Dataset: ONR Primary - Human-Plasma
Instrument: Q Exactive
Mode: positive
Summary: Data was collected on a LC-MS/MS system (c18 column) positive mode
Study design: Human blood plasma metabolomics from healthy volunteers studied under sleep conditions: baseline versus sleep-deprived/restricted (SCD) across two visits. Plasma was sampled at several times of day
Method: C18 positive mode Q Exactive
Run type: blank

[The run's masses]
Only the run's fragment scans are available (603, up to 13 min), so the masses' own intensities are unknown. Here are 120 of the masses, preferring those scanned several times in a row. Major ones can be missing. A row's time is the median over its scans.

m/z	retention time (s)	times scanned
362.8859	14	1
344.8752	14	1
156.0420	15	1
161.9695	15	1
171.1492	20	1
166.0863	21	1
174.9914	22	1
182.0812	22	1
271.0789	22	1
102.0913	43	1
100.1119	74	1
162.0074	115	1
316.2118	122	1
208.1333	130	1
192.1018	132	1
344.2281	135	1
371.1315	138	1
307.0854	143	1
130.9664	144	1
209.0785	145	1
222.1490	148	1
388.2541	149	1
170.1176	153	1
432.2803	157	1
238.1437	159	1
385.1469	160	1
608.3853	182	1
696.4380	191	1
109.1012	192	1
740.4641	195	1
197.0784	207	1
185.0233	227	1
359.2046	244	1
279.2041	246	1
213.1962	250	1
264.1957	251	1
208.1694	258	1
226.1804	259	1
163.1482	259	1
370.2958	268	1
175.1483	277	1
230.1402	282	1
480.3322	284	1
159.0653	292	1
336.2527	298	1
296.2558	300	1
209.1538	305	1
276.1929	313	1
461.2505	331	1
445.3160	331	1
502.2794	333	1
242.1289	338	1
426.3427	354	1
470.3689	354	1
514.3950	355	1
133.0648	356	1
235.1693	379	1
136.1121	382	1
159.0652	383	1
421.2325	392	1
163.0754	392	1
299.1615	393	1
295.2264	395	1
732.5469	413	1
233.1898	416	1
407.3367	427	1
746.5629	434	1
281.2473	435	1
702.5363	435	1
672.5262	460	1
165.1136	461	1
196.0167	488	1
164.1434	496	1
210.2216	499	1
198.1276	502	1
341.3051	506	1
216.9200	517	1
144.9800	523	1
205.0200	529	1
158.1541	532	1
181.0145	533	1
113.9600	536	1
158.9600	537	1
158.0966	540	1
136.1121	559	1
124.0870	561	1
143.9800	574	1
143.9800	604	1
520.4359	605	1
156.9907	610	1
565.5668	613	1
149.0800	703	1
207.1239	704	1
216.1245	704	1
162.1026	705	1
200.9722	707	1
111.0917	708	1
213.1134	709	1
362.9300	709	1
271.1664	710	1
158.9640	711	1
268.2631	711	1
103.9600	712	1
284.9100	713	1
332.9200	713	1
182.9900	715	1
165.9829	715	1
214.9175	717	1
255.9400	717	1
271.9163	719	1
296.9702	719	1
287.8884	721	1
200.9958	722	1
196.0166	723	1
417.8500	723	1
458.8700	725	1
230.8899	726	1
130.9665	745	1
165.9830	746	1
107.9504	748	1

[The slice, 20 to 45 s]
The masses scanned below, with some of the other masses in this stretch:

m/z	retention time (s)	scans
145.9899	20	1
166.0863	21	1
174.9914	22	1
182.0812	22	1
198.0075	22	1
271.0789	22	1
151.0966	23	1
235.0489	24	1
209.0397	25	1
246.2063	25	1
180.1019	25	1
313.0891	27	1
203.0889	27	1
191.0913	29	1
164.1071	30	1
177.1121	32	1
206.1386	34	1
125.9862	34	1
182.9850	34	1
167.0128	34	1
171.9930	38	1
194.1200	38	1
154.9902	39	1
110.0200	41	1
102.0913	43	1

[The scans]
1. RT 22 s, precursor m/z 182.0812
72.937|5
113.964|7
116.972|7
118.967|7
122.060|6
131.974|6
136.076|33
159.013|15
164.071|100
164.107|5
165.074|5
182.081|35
C9H12NO3+; most likely C9H11NO3 as [M+H]+. No structure assigned. Confidence 0.84.
Peaks:
- 182.081: C9H12NO3+ (precursor)
- 164.071: C9H10NO2+
- 136.076: C8H10NO+
- 122.060: C7H8NO+
Structure candidates for C9H11NO3 [M+H]+, most likely first:
- Tyrosine, NC(Cc1ccc(O)cc1)C(=O)O (13%)
- not listed (87%)

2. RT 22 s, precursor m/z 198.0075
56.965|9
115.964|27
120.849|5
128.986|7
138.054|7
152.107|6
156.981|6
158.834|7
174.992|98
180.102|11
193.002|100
Likely metal adduct ion. Confidence 0.62.

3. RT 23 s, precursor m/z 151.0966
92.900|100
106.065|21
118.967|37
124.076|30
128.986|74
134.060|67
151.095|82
Tentative composition C6H15O4+.

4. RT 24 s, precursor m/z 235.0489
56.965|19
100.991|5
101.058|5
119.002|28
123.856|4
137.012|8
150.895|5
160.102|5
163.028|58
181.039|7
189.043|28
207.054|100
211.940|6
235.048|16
Likely metal adduct ion. Confidence 0.90.

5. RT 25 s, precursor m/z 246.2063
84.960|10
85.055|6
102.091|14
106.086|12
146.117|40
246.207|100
C13H28NO3+; most likely C13H27NO3 as [M+H]+. No structure assigned. Confidence 0.89.
Peaks:
- 246.207: C13H28NO3+ (precursor)
- 146.117: C7H16NO2+
- 106.086: C4H12NO2+
- 102.091: C5H12NO+
Structure candidates for C13H27NO3 [M+H]+, most likely first:
- CC(C)(O)CON1C(C)(C)CC(O)CC1(C)C (8%)
- CC(O)C1C(O)CC(C)(C)N(CCO)C1(C)C (6%)
- not listed (86%)

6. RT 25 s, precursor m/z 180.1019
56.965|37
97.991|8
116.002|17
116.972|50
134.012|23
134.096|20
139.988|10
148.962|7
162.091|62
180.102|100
Tentatively fusaric acid, CCCCc1ccc(C(=O)O)nc1 (C10H13NO2, [M+H]+).

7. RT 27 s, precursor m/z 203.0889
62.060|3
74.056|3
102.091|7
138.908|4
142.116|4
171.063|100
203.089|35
Tentative composition C7H16NaO5+. Confidence 0.78.
Peaks:
- 203.089: C7H16NaO5+ (precursor)
- 171.063: C6H12NaO4+

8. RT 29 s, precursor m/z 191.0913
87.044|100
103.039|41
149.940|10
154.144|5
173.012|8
Tentative composition C8H15O5+. Confidence 0.73.
Peaks:
- 103.039: C4H7O3+
- 87.044: C4H7O2+
Structure candidates for C8H14O5 [M+H]+, most likely first:
- Diethylene glycol diacetate, CC(=O)OCCOCCOC(C)=O (13%)
- not listed (87%)

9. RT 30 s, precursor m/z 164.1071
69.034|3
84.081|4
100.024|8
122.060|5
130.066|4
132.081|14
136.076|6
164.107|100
C10H14NO+; most likely C10H13NO as [M+H]+. No structure assigned. Confidence 0.88.
Peaks:
- 164.107: C10H14NO+ (precursor)
- 136.076: C8H10NO+
- 132.081: C9H10N+
- 130.066: C9H8N+
- 122.060: C7H8NO+
- 84.081: C5H10N+
- 69.034: C4H5O+
Structure candidates for C10H13NO [M+H]+, most likely first:
- OCc1ccnc2c1CCCC2 (in silico) (7%)
- 6-methoxy-1,2,3,4-tetrahydroquinoline, COc1ccc2c(c1)CCCN2 (6%)
- 5-methoxy-3-methyl-4,5-dihydro-1H-indole, COC1C=Cc2[nH]cc(C)c2C1 (4%)
- not listed (83%)

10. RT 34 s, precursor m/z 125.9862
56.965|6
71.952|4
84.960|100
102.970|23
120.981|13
Likely calcium adduct ion: CaC3H4NO2+. Confidence 0.65.

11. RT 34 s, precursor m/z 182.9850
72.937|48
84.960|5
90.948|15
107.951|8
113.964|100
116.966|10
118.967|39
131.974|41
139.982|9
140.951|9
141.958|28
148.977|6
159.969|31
Likely inorganic or metal-containing ion. Confidence 0.80.

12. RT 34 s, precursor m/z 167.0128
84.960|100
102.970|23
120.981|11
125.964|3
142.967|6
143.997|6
Likely inorganic or metal-containing ion. Confidence 0.80.

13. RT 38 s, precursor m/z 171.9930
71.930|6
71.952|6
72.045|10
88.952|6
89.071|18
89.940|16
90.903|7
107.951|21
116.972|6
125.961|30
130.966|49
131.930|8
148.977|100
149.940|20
Likely inorganic or metal-containing ion. Confidence 0.80.

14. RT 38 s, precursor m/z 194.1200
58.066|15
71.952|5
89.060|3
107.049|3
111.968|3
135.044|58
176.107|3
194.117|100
C11H16NO2+; most likely C11H15NO2 as [M+H]+. No structure assigned. Confidence 0.86.
Peaks:
- 194.117: C11H16NO2+ (precursor)
- 176.107: C11H14NO+
- 135.044: C8H7O2+
- 107.049: C7H7O+
- 58.066: C3H8N+
Structure candidates for C11H15NO2 [M+H]+, most likely first:
- Butyl 4-aminobenzoate, CCCCOC(=O)c1ccc(N)cc1 (17%)
- pentyl pyridine-4-carboxylate, CCCCCOC(=O)c1ccncc1 (4%)
- not listed (79%)

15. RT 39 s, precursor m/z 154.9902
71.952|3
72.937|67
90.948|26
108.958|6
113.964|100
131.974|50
Likely inorganic or metal-containing ion. Confidence 0.80.

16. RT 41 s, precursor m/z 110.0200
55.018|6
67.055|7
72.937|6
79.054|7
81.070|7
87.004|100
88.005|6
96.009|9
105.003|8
Likely inorganic or metal-containing ion. This scan alone may not settle the call. Confidence 0.90.

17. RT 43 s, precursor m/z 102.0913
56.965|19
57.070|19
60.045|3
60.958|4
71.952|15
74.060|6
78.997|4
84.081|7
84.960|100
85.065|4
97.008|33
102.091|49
The ion is C5H12NO+. Much of the strong signal is not assigned to this ion.

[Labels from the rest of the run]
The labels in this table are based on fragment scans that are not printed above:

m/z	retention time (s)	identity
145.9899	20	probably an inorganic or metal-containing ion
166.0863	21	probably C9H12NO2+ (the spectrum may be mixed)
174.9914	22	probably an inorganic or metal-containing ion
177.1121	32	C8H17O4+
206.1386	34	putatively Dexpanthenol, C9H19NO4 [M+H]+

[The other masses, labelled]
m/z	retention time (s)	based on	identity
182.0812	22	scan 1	probably C9H11NO3 [M+H]+
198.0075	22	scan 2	probably a metal adduct ion
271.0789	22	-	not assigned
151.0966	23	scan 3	tentatively C6H15O4+
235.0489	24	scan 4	probably a metal adduct ion
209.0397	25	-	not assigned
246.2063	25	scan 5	probably C13H27NO3 [M+H]+
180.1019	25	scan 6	tentatively fusaric acid, C10H13NO2 [M+H]+
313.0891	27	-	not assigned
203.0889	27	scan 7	tentatively C7H16NaO5+
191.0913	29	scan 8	tentatively C8H15O5+
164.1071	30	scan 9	probably C10H13NO [M+H]+
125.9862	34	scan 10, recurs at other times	probably a calcium adduct ion (perhaps background, or a peak's tail)
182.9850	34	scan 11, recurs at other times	probably an inorganic or metal-containing ion (perhaps background, or a peak's tail)
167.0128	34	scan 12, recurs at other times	probably an inorganic or metal-containing ion (perhaps background, or a peak's tail)
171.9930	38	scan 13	probably an inorganic or metal-containing ion
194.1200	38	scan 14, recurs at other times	probably C11H15NO2 [M+H]+ (perhaps background, or a peak's tail)
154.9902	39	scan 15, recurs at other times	probably an inorganic or metal-containing ion (perhaps background, or a peak's tail)
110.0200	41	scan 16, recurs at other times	probably an inorganic or metal-containing ion (perhaps background, or a peak's tail)
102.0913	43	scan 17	probably C5H12NO+ (the spectrum may be mixed)